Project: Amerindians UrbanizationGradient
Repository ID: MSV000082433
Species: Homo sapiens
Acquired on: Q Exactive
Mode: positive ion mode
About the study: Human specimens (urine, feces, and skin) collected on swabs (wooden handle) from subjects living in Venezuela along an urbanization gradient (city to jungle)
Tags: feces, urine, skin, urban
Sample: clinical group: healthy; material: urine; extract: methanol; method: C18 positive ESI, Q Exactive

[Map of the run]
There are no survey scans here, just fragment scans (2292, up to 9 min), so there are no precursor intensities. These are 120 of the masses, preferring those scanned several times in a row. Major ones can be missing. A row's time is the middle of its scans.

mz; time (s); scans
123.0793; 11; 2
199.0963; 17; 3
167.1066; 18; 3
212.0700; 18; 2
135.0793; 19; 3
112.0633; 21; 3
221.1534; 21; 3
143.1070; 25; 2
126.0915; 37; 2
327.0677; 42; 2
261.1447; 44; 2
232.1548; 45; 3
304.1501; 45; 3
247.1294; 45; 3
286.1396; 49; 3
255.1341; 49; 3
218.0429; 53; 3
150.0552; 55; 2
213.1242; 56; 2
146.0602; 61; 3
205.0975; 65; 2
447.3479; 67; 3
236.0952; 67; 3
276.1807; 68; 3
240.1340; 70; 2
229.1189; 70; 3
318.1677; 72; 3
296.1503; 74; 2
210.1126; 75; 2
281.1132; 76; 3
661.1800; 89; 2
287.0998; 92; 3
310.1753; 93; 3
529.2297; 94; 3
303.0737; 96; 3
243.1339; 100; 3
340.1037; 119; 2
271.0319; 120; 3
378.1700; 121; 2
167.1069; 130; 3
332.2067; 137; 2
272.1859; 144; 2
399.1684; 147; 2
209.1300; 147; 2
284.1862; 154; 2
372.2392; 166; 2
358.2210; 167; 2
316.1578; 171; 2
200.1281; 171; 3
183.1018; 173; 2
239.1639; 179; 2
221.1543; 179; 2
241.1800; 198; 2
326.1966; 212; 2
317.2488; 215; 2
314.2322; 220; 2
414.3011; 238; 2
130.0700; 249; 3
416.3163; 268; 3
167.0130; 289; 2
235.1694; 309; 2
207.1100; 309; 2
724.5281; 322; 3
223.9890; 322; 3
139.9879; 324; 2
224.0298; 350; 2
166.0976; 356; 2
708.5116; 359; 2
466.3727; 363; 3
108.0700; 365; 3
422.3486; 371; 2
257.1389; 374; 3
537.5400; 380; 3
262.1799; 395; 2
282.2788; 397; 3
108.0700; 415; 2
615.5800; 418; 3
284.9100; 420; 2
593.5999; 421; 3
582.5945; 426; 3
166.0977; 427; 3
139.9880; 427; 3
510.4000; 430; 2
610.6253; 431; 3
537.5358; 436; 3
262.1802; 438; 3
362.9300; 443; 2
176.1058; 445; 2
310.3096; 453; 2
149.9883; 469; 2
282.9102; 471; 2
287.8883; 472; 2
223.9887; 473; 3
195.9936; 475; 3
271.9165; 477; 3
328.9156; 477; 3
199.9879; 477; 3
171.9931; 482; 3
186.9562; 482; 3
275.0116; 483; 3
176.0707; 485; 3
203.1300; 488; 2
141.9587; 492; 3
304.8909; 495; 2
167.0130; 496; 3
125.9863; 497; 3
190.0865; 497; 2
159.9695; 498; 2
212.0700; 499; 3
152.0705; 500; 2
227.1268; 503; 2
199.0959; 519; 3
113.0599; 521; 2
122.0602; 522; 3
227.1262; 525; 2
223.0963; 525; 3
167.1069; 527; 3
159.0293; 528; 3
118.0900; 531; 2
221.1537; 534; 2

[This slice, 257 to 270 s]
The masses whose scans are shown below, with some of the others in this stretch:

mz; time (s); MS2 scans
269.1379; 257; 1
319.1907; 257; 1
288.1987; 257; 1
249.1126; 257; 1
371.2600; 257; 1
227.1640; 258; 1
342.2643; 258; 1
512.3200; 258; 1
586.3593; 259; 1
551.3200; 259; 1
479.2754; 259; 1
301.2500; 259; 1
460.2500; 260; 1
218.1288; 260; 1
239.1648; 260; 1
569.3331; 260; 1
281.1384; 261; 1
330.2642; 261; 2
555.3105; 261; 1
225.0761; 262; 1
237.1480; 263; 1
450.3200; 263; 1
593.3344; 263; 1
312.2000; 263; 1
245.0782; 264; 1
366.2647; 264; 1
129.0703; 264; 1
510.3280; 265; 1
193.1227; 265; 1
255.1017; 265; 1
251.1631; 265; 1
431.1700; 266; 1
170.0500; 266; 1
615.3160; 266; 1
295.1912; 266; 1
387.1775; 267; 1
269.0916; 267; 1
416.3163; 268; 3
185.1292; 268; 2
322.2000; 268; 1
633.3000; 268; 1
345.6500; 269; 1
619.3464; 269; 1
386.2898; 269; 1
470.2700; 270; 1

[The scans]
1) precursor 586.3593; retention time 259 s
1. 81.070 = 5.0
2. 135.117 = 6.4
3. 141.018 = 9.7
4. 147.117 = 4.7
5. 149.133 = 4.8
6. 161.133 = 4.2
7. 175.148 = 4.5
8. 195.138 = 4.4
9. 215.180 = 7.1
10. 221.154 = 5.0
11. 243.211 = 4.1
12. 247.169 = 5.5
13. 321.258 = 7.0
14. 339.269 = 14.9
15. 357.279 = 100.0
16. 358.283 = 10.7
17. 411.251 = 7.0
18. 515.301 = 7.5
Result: C30H52NO10+; most likely C30H48O10 as [M+NH4]+. No structure assigned. (p = 0.99). Likely class: Steroids and steroid derivatives.
Ranked candidates for C30H48O10 [M+NH4]+: CC(CCC(=O)O)C1CCC2C3C(O)CC4CC(OC5OC(C(=O)O)C(O)C(O)C5O)CCC4(C)C3CCC12C (0.14); chenodeoxycholoyl-24-O-(beta-glucuronate), CC(CCC(=O)OC1OC(C(=O)O)C(O)C(O)C1O)C1CCC2C3C(O)CC4CC(O)CCC4(C)C3CCC12C (0.11); hyodeoxycholate 6-O-(beta-glucuronate), CC(CCC(=O)O)C1CCC2C3CC(OC4OC(C(=O)O)C(O)C(O)C4O)C4CC(O)CCC4(C)C3CCC12C (0.06); deoxycholic acid 3-glucuronide, CC(CCC(=O)O)C1CCC2C3CCC4CC(OC5OC(C(=O)O)C(O)C(O)C5O)CCC4(C)C3CC(O)C12C (0.05); none of these (0.64)
Peak assignments: 515.301: C30H43O7+; 357.279: C24H37O2+; 321.258: C24H33+; 247.169: C16H23O2+; 243.211: C18H27+; 221.154: C14H21O2+; 215.180: C16H23+; 195.138: C12H19O2+; 175.148: C13H19+; 161.133: C12H17+; 149.133: C11H17+; 147.117: C11H15+; 141.018: C6H5O4+; 135.117: C10H15+; 81.070: C6H9+

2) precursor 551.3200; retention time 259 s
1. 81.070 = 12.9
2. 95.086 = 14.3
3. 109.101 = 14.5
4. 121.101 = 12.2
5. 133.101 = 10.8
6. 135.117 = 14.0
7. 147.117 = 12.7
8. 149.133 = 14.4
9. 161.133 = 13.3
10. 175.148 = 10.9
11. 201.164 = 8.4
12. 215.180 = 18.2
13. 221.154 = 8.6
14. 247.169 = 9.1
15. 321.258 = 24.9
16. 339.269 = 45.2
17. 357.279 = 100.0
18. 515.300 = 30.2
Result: Elutes with scan 1, and together they fit one molecule, C30H48O10, as [M+NH4]+ there and [M+H-H2O]+ here. The ion is then C30H47O9+.
Peak assignments: 515.300: C30H43O7+ loss of 2 H2O; 357.279: C24H37O2+ loss of C6H10O7; 339.269: C24H35O+; 321.258: C24H33+; 247.169: C16H23O2+; 221.154: C14H21O2+; 215.180: C16H23+; 201.164: C15H21+; 175.148: C13H19+; 161.133: C12H17+; 149.133: C11H17+; 147.117: C11H15+; 135.117: C10H15+; 133.101: C10H13+; 121.101: C9H13+; 109.101: C8H13+; 95.086: C7H11+; 81.070: C6H9+

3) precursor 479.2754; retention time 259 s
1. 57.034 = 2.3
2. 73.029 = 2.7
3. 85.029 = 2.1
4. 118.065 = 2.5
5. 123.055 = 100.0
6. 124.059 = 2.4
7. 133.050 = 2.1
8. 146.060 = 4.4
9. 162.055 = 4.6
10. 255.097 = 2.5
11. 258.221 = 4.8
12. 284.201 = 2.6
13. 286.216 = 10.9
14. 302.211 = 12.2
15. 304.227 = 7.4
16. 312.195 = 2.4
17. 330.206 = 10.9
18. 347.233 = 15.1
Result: Best ion formula, uncertain: C25H39N2O7+. (p = 0.59).
Peak assignments: 347.233: C20H31N2O3+ loss of C5H8O4; 330.206: C20H28NO3+ loss of C5H11NO4; 304.227: C19H30NO2+ loss of C6H9NO5; 302.211: C19H28NO2+ loss of C6H11NO5; 286.216: C19H28NO+ loss of C6H11NO6; 258.221: C18H28N+; 162.055: C9H8NO2+; 146.060: C9H8NO+; 123.055: C6H7N2O+

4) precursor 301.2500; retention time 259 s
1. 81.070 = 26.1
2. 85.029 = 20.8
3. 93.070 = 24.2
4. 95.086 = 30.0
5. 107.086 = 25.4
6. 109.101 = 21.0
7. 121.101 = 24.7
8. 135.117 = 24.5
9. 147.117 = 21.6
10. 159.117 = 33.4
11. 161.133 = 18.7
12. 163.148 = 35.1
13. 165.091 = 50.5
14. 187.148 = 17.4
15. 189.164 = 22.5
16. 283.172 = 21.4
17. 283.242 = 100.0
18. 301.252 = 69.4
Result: Best ion formula, uncertain: C21H33O+. (p = 0.76).
Peak assignments: 301.252: C21H33O+ precursor; 283.242: C21H31+ loss of H2O; 189.164: C14H21+ loss of C7H12O; 187.148: C14H19+ loss of C7H14O; 163.148: C12H19+ loss of C9H14O; 161.133: C12H17+ loss of C9H16O; 159.117: C12H15+ loss of C9H18O; 147.117: C11H15+ loss of C10H18O; 135.117: C10H15+ loss of C11H18O; 121.101: C9H13+ loss of C12H20O; 109.101: C8H13+ loss of C13H20O; 107.086: C8H11+ loss of C13H22O; 95.086: C7H11+; 93.070: C7H9+; 81.070: C6H9+

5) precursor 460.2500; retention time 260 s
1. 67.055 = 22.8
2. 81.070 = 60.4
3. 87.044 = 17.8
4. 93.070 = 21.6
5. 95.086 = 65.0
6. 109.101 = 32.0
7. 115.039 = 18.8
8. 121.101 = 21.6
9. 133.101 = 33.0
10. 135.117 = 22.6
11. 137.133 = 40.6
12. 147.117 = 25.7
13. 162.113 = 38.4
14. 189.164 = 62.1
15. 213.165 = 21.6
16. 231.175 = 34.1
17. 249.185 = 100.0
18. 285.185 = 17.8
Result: Best ion formula, uncertain: C20H39NNaO9+. This ion alone may not settle the call. (p = 0.56).
Peak assignments: 285.185: C19H25O2+; 249.185: C16H25O2+; 231.175: C16H23O+; 213.165: C16H21+; 189.164: C14H21+; 162.113: C7H16NO3+; 147.117: C11H15+; 137.133: C10H17+; 135.117: C10H15+; 133.101: C10H13+; 121.101: C9H13+; 115.039: C5H7O3+; 109.101: C8H13+; 95.086: C7H11+; 93.070: C7H9+; 87.044: C4H7O2+; 81.070: C6H9+; 67.055: C5H7+

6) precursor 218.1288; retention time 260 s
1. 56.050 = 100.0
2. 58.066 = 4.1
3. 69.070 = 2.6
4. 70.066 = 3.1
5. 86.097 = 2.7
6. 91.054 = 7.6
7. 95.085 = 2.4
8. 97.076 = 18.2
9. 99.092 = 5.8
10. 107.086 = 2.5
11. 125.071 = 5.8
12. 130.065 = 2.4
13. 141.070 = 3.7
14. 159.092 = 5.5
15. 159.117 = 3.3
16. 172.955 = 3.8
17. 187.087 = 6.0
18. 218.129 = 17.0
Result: [M+H]+ of C12H15N3O, probably Noramidopyrine, CNc1c(C)n(C)n(-c2ccccc2)c1=O. (p = 0.90).
Ranked candidates for C12H15N3O [M+H]+: Noramidopyrine, CNc1c(C)n(C)n(-c2ccccc2)c1=O (0.90); none of these (0.10)
Peak assignments: 218.129: C12H16N3O+ precursor; 187.087: C11H11N2O+ loss of CH5N; 159.092: C10H11N2+ loss of C2H5NO; 125.071: C6H9N2O+ loss of C6H7N; 99.092: C5H11N2+ loss of C7H5NO; 97.076: C5H9N2+ loss of C7H7NO; 91.054: C7H7+ loss of C5H9N3O; 58.066: C3H8N+ loss of C9H8N2O; 56.050: C3H6N+ loss of C9H10N2O

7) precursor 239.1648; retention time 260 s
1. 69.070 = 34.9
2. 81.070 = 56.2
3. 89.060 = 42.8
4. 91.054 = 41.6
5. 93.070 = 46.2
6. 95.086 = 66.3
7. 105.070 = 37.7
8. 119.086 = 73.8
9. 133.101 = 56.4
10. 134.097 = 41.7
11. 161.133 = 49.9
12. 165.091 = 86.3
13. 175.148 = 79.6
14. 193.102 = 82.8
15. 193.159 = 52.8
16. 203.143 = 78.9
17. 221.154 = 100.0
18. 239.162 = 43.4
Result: C14H23O3+; most likely C14H22O3 as [M+H]+. No structure assigned. (p = 0.90).
Ranked candidates for C14H22O3 [M+H]+: 3,4-Dimethyl-5-pentyl-2-furanpropanoic acid, CCCCCc1oc(CCC(=O)O)c(C)c1C (0.16); 4-methylidene-2-octyl-5-oxooxolane-3-carbaldehyde, C=C1C(=O)OC(CCCCCCCC)C1C=O (0.08); none of these (0.76)
Peak assignments: 239.162: C14H23O3+ precursor; 221.154: C14H21O2+ loss of H2O; 203.143: C14H19O+ loss of 2 H2O; 193.159: C13H21O+ loss of CH2O2; 175.148: C13H19+ loss of CH2O2 + H2O; 165.091: C10H13O2+ loss of C4H10O; 161.133: C12H17+ loss of C2H6O3; 133.101: C10H13+ loss of C4H10O3; 119.086: C9H11+ loss of C5H12O3; 105.070: C8H9+ loss of C6H14O3; 95.086: C7H11+ loss of C7H12O3; 93.070: C7H9+ loss of C7H14O3; 91.054: C7H7+ loss of C7H16O3; 81.070: C6H9+ loss of C8H14O3; 69.070: C5H9+ loss of C9H14O3

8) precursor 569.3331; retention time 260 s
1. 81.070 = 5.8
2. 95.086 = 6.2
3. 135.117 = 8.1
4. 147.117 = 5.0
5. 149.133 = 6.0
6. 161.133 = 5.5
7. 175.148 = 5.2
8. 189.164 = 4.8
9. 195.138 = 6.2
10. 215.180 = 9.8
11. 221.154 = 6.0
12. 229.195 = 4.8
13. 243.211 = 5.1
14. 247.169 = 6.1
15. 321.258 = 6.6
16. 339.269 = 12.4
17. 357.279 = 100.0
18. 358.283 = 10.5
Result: Comes out with scan 1, and the two masses fit one molecule, C30H48O10, as [M+NH4]+ there and [M+H]+ here. Likely CC(CCC(=O)O)C1CCC2C3C(O)CC4CC(OC5OC(C(=O)O)C(O)C(O)C5O)CCC4(C)C3CCC12C or a close isomer (C30H48O10, [M+H]+). (p = 0.86). Likely class: Steroids and steroid derivatives.
Peak assignments: 357.279: C24H37O2+; 339.269: C24H35O+; 247.169: C16H23O2+; 243.211: C18H27+; 229.195: C17H25+; 221.154: C14H21O2+; 215.180: C16H23+; 195.138: C12H19O2+; 189.164: C14H21+; 175.148: C13H19+; 161.133: C12H17+; 149.133: C11H17+; 147.117: C11H15+; 135.117: C10H15+; 95.086: C7H11+; 81.070: C6H9+

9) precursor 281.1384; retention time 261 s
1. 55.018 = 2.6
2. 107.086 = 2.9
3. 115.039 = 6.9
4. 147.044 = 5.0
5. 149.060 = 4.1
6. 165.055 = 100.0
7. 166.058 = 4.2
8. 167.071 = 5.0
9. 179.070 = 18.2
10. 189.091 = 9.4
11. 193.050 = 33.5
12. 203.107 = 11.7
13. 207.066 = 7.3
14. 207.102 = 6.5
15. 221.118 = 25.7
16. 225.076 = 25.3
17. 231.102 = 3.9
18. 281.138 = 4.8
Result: Ion formula C15H21O5+; adduct and structure open. (p = 0.99).
Peak assignments: 281.138: C15H21O5+ precursor; 225.076: C11H13O5+ loss of C4H8; 221.118: C13H17O3+ loss of C2H4O2; 207.102: C12H15O3+ loss of C3H6O2; 207.066: C11H11O4+ loss of C4H10O; 203.107: C13H15O2+ loss of C2H6O3; 193.050: C10H9O4+ loss of C5H12O; 189.091: C12H13O2+ loss of C3H8O3; 179.070: C10H11O3+ loss of C5H10O2; 167.071: C9H11O3+ loss of C6H10O2; 165.055: C9H9O3+ loss of C6H12O2; 149.060: C9H9O2+ loss of C6H12O3; 147.044: C9H7O2+ loss of C6H14O3; 115.039: C5H7O3+ loss of C10H14O2

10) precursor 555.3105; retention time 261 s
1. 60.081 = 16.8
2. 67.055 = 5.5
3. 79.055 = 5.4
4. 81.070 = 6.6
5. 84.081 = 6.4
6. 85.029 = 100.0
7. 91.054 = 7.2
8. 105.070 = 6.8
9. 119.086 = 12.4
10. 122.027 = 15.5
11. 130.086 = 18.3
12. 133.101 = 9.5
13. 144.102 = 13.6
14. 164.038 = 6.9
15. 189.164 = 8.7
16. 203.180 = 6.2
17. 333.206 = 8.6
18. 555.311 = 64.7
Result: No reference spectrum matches. Tentative formulas, best first: C28H47N2O7S+ 0.49. Low-mass fragments fit 144.102 C7H14NO2+, 133.101 C10H13+, 130.086 C6H12NO2+, 119.086 C9H11+, 105.070 C8H9+, 91.054 C7H7+, 85.029 C4H5O2+, 84.081 C5H10N+, 81.070 C6H9+, 79.055 C6H7+, 67.055 C5H7+, 60.081 C3H10N+. Possible markers: 85.029 (the acylcarnitine marker).

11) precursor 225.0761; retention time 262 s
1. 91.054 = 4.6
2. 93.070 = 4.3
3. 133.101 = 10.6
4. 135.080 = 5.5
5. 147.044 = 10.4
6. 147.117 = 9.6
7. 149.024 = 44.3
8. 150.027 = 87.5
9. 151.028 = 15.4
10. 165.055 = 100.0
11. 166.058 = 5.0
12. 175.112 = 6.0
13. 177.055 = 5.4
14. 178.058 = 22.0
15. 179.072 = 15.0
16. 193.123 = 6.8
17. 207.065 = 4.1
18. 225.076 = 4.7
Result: Ion formula C11H13O5+; adduct and structure open. (p = 0.93).
Peak assignments: 225.076: C11H13O5+ precursor; 207.065: C11H11O4+ loss of H2O; 179.072: C10H11O3+ loss of CH2O2; 177.055: C10H9O3+ loss of CH4O2; 165.055: C9H9O3+ loss of C2H4O2; 149.024: C8H5O3+ loss of C3H8O2; 147.044: C9H7O2+ loss of C2H6O3; 135.080: C9H11O+ loss of C2H2O4; 93.070: C7H9+ loss of C4H4O5; 91.054: C7H7+ loss of C4H6O5

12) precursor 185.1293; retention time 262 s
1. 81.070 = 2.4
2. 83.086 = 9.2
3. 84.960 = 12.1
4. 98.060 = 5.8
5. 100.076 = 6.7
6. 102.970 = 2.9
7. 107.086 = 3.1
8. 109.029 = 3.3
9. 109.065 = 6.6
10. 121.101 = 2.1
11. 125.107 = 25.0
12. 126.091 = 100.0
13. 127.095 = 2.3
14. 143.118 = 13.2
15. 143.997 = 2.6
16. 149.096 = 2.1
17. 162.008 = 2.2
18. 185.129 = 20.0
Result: C9H17N2O2+; most likely C9H16N2O2 as [M+H]+. No structure assigned. (p = 0.87).
Ranked candidates for C9H16N2O2 [M+H]+: N-[3-(2-oxopyrrolidin-1-yl)propyl]acetamide, CC(=O)NCCCN1CCCC1=O (0.42); none of these (0.58)
Peak assignments: 185.129: C9H17N2O2+ precursor; 143.118: C7H15N2O+ loss of C2H2O; 126.091: C7H12NO+ loss of C2H5NO; 125.107: C7H13N2+ loss of C2H4O2; 109.065: C7H9O+ loss of C2H8N2O; 100.076: C5H10NO+ loss of C4H7NO; 98.060: C5H8NO+ loss of C4H9NO; 83.086: C6H11+ loss of C3H6N2O2

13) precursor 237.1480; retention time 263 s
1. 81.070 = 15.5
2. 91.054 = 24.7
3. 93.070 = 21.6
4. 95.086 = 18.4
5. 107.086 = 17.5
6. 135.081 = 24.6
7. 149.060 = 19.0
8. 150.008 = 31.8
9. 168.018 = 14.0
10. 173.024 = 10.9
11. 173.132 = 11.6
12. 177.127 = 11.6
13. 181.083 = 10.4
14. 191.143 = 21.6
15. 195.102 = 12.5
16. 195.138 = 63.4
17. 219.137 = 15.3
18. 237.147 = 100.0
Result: Ion formula C14H21O3+; adduct and structure open. (p = 1.00).
Peak assignments: 237.147: C14H21O3+ precursor; 195.138: C12H19O2+ loss of C2H2O; 195.102: C11H15O3+ loss of C3H6; 191.143: C13H19O+ loss of CH2O2; 173.132: C13H17+ loss of CH2O2 + H2O; 149.060: C9H9O2+ loss of C5H12O; 135.081: C9H11O+ loss of C5H10O2; 107.086: C8H11+ loss of C6H10O3; 95.086: C7H11+ loss of C7H10O3; 93.070: C7H9+ loss of C7H12O3; 91.054: C7H7+ loss of C7H14O3; 81.070: C6H9+ loss of C8H12O3

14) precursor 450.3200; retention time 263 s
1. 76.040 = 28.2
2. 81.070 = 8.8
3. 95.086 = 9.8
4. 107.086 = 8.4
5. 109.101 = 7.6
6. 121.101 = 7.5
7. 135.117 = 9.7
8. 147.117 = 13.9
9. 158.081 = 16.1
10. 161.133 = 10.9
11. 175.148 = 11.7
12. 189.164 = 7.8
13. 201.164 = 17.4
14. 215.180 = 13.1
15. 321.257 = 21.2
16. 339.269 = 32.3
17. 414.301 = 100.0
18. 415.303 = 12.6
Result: Putatively Glycoursodeoxycholic acid (C26H43NO5, [M+H]+): CC(CCC(=O)NCC(=O)O)C1CCC2C3C(O)CC4CC(O)CCC4(C)C3CCC12C.
Peak assignments: 414.301: C26H40NO3+ loss of 2 H2O; 339.269: C24H35O+; 321.257: C24H33+; 215.180: C16H23+; 201.164: C15H21+; 189.164: C14H21+; 175.148: C13H19+; 161.133: C12H17+; 158.081: C7H12NO3+ from *C(C)CCC(=O)NCC(=O)O; 147.117: C11H15+; 135.117: C10H15+; 121.101: C9H13+; 109.101: C8H13+; 107.086: C8H11+; 95.086: C7H11+; 81.070: C6H9+; 76.040: C2H6NO2+

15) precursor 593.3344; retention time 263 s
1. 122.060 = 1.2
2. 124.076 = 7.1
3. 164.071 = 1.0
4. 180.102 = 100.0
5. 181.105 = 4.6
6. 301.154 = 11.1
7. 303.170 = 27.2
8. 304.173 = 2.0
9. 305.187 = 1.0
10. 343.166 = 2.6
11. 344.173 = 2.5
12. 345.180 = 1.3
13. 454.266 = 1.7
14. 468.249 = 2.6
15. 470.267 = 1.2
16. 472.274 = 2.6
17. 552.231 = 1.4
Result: [M+H]+ of C33H44N4O6; best candidate, uncertain: Urobilinogen, CCC1=C(C)C(Cc2[nH]c(Cc3[nH]c(CC4NC(=O)C(C)=C4CC)c(C)c3CCC(=O)O)c(CCC(=O)O)c2C)NC1=O. (p = 0.64).
Ranked candidates for C33H44N4O6 [M+H]+: Urobilinogen, CCC1=C(C)C(Cc2[nH]c(Cc3[nH]c(CC4NC(=O)C(C)=C4CC)c(C)c3CCC(=O)O)c(CCC(=O)O)c2C)NC1=O (0.64); CCC1=C(C)C(Cc2[nH]c(Cc3[nH]c(CC4NC(=O)C(CC)=C4C)c(C)c3CCC(=O)O)c(CCC(=O)O)c2C)NC1=O (0.06); none of these (0.30)
Peak assignments: 303.170: C17H23N2O3+; 301.154: C17H21N2O3+; 180.102: C10H14NO2+; 124.076: C7H10NO+

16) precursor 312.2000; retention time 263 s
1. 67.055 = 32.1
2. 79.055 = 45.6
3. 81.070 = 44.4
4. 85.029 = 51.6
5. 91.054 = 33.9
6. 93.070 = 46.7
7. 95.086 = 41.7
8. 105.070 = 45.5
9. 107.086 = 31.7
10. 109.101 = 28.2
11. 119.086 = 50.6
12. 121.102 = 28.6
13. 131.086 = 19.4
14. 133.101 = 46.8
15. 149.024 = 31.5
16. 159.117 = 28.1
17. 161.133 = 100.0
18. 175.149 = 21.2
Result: Best ion formula, uncertain: C17H30NO2S+. (p = 0.60).
Peak assignments: 175.149: C13H19+ loss of C4H11NO2S; 161.133: C12H17+ loss of C5H13NO2S; 159.117: C12H15+; 133.101: C10H13+ loss of C7H17NO2S; 131.086: C10H11+; 121.102: C9H13+ loss of C8H17NO2S; 119.086: C9H11+ loss of C8H19NO2S; 109.101: C8H13+; 107.086: C8H11+; 105.070: C8H9+; 95.086: C7H11+; 93.070: C7H9+; 91.054: C7H7+; 85.029: C4H5O2+; 81.070: C6H9+; 79.055: C6H7+; 67.055: C5H7+

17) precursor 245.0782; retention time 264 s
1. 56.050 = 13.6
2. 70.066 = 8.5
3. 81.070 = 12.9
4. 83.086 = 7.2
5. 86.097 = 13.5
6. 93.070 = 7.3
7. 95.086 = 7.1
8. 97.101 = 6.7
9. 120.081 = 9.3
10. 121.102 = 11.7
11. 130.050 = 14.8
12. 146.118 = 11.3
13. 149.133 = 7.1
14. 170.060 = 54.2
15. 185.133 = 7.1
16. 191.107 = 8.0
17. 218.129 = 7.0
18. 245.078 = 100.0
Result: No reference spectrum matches. No formula scored well. Low-mass fragments fit 130.050 C5H8NO3+, 121.102 C9H13+, 95.086 C7H11+, 93.070 C7H9+, 86.097 C5H12N+, 83.086 C6H11+, 81.070 C6H9+, 70.066 C4H8N+, 56.050 C3H6N+. Possible markers: 86.097 (leucine or isoleucine immonium), 70.066 (proline immonium).

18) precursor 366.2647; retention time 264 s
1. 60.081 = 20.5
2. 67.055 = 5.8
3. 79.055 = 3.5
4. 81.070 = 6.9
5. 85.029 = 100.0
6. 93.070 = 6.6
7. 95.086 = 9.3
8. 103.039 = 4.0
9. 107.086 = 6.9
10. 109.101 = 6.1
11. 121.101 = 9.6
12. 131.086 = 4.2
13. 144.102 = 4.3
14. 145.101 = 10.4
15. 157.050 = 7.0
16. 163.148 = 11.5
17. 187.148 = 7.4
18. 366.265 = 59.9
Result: CAR 14:3, C21H35NO4, [M+H]+; acylcarnitine by its class-specific fragments. Double-bond position and branching are not determined.
Peak assignments: 366.265: C21H36NO4+ precursor; 187.148: C14H19+ loss of C7H17NO4; 163.148: C12H19+; 157.050: C7H9O4+; 145.101: C11H13+; 144.102: C7H14NO2+; 131.086: C10H11+; 121.101: C9H13+; 109.101: C8H13+; 107.086: C8H11+; 103.039: C4H7O3+; 95.086: C7H11+; 93.070: C7H9+; 85.029: C4H5O2+; 81.070: C6H9+; 67.055: C5H7+; 60.081: C3H10N+

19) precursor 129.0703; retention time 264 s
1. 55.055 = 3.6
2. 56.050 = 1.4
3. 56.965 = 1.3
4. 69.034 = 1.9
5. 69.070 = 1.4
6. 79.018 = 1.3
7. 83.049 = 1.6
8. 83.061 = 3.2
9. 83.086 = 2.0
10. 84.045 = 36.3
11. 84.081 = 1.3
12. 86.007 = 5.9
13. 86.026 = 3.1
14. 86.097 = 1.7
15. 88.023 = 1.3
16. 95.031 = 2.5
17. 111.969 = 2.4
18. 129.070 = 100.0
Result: Best ion formula, uncertain: C10H9+.

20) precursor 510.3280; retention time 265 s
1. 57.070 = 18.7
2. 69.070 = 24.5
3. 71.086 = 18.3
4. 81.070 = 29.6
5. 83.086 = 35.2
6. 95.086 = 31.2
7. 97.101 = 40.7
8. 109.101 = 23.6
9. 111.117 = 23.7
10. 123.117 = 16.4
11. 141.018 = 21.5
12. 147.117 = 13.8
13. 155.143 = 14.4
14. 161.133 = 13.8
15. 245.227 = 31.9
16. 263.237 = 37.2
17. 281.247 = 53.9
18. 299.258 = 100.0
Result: C24H48NO10+; most likely C24H44O10 as [M+NH4]+. No structure assigned. (p = 0.93).
Peak assignments: 299.258: C18H35O3+; 281.247: C18H33O2+; 263.237: C18H31O+; 245.227: C18H29+; 161.133: C12H17+; 155.143: C10H19O+; 147.117: C11H15+; 141.018: C6H5O4+; 123.117: C9H15+; 111.117: C8H15+; 109.101: C8H13+; 97.101: C7H13+; 95.086: C7H11+; 83.086: C6H11+; 81.070: C6H9+; 71.086: C5H11+; 69.070: C5H9+; 57.070: C4H9+

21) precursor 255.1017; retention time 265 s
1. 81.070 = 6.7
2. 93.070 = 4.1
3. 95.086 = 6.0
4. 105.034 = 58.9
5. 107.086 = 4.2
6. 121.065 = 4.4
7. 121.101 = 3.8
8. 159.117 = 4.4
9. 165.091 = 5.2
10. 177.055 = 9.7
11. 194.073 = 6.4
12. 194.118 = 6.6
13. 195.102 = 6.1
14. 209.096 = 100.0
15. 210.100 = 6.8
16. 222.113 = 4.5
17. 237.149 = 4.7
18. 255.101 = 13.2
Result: [M+H]+ of C16H14O3, probably Ketoprofen, CC(C(=O)O)c1cccc(C(=O)c2ccccc2)c1. (p = 0.71). Likely class: Benzene and substituted derivatives.
Ranked candidates for C16H14O3 [M+H]+: Ketoprofen, CC(C(=O)O)c1cccc(C(=O)c2ccccc2)c1 (0.71); none of these (0.29)
Peak assignments: 255.101: C16H15O3+ precursor; 209.096: C15H13O+ loss of CH2O2; 177.055: C10H9O3+ from *C(=O)c1cccc(C(C)C(=O)O)c1; 121.065: C8H9O+ loss of C8H6O2; 107.086: C8H11+ loss of C8H4O3; 105.034: C7H5O+ benzoyl; 93.070: C7H9+ loss of C9H6O3; 81.070: C6H9+ loss of C10H6O3

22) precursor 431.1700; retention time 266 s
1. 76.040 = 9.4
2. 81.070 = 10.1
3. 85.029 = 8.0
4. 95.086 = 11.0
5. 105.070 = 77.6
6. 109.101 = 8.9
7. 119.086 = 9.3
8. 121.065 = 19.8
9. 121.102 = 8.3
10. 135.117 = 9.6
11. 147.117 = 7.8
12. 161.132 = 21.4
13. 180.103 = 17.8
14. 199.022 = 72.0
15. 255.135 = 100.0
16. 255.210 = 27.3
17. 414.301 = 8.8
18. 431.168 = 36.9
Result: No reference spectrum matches. No formula scored well. Low-mass fragments fit 161.132 C12H17+, 147.117 C11H15+, 135.117 C10H15+, 121.102 C9H13+, 119.086 C9H11+, 109.101 C8H13+, 105.070 C8H9+, 95.086 C7H11+, 85.029 C4H5O2+, 81.070 C6H9+, 76.040 C2H6NO2+.

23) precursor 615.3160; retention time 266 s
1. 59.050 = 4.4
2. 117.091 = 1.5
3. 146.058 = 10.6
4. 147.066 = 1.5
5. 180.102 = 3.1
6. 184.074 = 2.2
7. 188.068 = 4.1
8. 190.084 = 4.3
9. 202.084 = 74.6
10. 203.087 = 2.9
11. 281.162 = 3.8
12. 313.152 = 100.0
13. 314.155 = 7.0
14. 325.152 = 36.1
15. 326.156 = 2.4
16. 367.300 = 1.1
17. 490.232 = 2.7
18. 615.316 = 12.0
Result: Elutes with scan 15, and the two masses fit one molecule, C33H44N4O6, as [M+H]+ there and [M+Na]+ here. [M+Na]+ of C33H44N4O6, probably Urobilinogen, CCC1=C(C)C(Cc2[nH]c(Cc3[nH]c(CC4NC(=O)C(C)=C4CC)c(C)c3CCC(=O)O)c(CCC(=O)O)c2C)NC1=O. (p = 0.74). Likely class: Tetrapyrroles and derivatives.
Ranked candidates for C33H44N4O6 [M+Na]+: Urobilinogen, CCC1=C(C)C(Cc2[nH]c(Cc3[nH]c(CC4NC(=O)C(C)=C4CC)c(C)c3CCC(=O)O)c(CCC(=O)O)c2C)NC1=O (0.74); CCC1=C(C)C(Cc2[nH]c(Cc3[nH]c(CC4NC(=O)C(CC)=C4C)c(C)c3CCC(=O)O)c(CCC(=O)O)c2C)NC1=O (0.08); none of these (0.18)
Peak assignments: 615.316: C33H44N4NaO6+ precursor; 202.084: C10H13NNaO2+; 190.084: C9H13NNaO2+; 188.068: C9H11NNaO2+; 146.058: C7H9NNaO+; 59.050: C3H7O+

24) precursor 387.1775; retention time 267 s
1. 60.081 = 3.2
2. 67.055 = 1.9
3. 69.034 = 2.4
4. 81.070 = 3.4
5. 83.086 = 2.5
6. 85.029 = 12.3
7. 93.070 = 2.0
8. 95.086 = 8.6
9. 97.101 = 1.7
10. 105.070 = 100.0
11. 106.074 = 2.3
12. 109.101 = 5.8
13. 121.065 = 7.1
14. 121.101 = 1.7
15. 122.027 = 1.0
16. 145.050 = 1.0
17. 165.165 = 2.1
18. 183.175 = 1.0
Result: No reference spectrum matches. Tentative formulas, best first: C17H27N2O8+ 0.29; C18H31N2O3S2+ 0.27. Low-mass fragments fit 109.101 C8H13+, 105.070 C8H9+, 95.086 C7H11+, 85.029 C4H5O2+.

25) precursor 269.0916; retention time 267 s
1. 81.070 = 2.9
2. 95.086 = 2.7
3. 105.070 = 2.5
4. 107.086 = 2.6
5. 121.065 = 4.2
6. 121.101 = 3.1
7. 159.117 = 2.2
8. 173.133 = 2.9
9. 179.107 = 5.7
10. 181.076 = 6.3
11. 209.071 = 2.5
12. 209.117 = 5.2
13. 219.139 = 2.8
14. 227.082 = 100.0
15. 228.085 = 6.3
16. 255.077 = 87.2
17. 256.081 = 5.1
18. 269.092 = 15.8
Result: C15H13N2O3+; most likely C15H12N2O3 as [M+H]+. No structure assigned. (p = 0.96). Likely class: Harmala alkaloids.
Ranked candidates for C15H12N2O3 [M+H]+: COC(=O)c1cc2c([nH]c3ccccc32)c(C(C)=O)n1 (0.25); COC(=O)c1cc2c([nH]c3ccccc32)c(C=CO)n1 (in silico) (0.05); COC(=O)c1nc(C=O)c2[nH]c3ccccc3c2c1C (0.05); none of these (0.65)
Peak assignments: 269.092: C15H13N2O3+ precursor; 255.077: C14H11N2O3+ loss of CH2; 227.082: C13H11N2O2+ loss of C2H2O; 181.076: C12H9N2+ loss of C3H4O3; 121.065: C8H9O+ loss of C7H4N2O2

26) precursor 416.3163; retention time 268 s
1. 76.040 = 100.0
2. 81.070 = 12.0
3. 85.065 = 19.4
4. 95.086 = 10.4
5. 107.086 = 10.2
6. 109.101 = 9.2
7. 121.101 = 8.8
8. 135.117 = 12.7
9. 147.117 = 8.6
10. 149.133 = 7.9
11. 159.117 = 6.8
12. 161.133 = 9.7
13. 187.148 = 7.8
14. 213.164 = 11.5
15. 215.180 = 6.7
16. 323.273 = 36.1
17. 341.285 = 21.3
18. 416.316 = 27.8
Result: Ion formula C26H42NO3+; adduct and structure open. (p = 1.00). Likely class: Steroids and steroid derivatives.
Peak assignments: 416.316: C26H42NO3+ precursor; 341.285: C24H37O+ loss of C2H5NO2; 323.273: C24H35+ loss of C2H7NO3; 215.180: C16H23+; 213.164: C16H21+; 187.148: C14H19+; 161.133: C12H17+; 159.117: C12H15+; 149.133: C11H17+; 147.117: C11H15+; 135.117: C10H15+; 121.101: C9H13+; 109.101: C8H13+; 107.086: C8H11+; 95.086: C7H11+; 85.065: C5H9O+; 81.070: C6H9+; 76.040: C2H6NO2+

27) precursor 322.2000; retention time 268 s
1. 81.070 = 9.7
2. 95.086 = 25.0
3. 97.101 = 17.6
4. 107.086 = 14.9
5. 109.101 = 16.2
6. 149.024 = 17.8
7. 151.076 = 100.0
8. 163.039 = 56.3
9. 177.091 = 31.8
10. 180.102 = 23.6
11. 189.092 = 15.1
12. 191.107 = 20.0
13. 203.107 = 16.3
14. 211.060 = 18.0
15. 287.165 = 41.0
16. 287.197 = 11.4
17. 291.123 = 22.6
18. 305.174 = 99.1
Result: Best ion formula, uncertain: C18H28NO4+. This scan alone may not settle the call. (p = 0.86).
Peak assignments: 305.174: C18H25O4+ loss of NH3; 287.165: C18H23O3+ loss of H2O + NH3; 203.107: C13H15O2+ loss of C5H13NO2; 191.107: C12H15O2+ loss of C6H13NO2; 189.092: C12H13O2+ loss of C6H15NO2; 180.102: C10H14NO2+ loss of C8H14O2; 177.091: C11H13O2+ loss of C7H15NO2; 163.039: C9H7O3+ loss of C9H21NO; 151.076: C9H11O2+ loss of C9H17NO2; 149.024: C8H5O3+ loss of C10H23NO; 109.101: C8H13+; 107.086: C8H11+; 97.101: C7H13+; 95.086: C7H11+; 81.070: C6H9+

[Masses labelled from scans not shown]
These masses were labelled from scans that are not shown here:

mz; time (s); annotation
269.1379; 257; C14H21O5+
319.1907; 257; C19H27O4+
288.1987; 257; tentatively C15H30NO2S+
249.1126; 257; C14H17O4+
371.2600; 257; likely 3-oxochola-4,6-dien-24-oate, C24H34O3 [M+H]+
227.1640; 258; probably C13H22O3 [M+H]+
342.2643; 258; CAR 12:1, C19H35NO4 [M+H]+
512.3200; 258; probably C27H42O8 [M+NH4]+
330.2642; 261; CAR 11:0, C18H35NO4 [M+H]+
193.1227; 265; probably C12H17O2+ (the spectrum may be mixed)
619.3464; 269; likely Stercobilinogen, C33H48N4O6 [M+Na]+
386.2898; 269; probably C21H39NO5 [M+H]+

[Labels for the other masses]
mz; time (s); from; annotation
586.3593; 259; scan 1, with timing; probably [M+NH4]+ of the molecule that gives 569.3331 (C30H48O10)
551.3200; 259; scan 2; C30H47O9+
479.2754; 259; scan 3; tentatively C25H39N2O7+
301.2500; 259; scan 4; tentatively C21H33O+
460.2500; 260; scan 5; tentatively C20H39NNaO9+
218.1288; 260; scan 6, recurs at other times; likely Noramidopyrine, C12H15N3O [M+H]+ (perhaps background, or a peak's tail)
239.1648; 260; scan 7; probably C14H22O3 [M+H]+
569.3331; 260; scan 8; likely CC(CCC(=O)O)C1CCC2C3C(O)CC4CC(OC5OC(C(=O)O)C(O)C(O)C5O)CCC4(C)C3CCC12C or an isomer, C30H48O10 [M+H]+
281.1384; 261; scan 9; C15H21O5+
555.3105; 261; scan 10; unknown
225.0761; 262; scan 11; C11H13O5+
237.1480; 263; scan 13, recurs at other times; C14H21O3+ (perhaps background, or a peak's tail)
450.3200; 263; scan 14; putatively Glycoursodeoxycholic acid, C26H43NO5 [M+H]+
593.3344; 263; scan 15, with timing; probably [M+H]+ of the molecule that gives 615.3160 (likely Urobilinogen)
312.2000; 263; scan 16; tentatively C17H30NO2S+
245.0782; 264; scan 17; unknown
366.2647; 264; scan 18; CAR 14:3, C21H35NO4 [M+H]+
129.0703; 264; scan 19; tentatively C10H9+
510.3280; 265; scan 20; probably C24H44O10 [M+NH4]+
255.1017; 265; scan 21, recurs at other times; likely Ketoprofen, C16H14O3 [M+H]+ (perhaps background, or a peak's tail)
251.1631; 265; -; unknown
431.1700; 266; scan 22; unknown
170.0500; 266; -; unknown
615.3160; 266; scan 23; likely Urobilinogen, C33H44N4O6 [M+Na]+
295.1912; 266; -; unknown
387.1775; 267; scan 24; unknown
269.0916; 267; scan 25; probably C15H12N2O3 [M+H]+
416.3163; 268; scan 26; C26H42NO3+
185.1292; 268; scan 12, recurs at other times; probably C9H16N2O2 [M+H]+ (perhaps background, or a peak's tail)
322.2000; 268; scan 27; tentatively C18H28NO4+
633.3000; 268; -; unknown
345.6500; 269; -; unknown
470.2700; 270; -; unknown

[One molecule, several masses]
- At 260 s, 2 masses probably come from one molecule, likely CC(CCC(=O)O)C1CCC2C3C(O)CC4CC(OC5OC(C(=O)O)C(O)C(O)C5O)CCC4(C)C3CCC12C or an isomer (C30H48O10): 569.3331 [M+H]+ and 586.3593 [M+NH4]+.
- At 266 s, 2 masses probably come from one molecule, likely Urobilinogen (C33H44N4O6): 615.3160 [M+Na]+ and 593.3344 [M+H]+.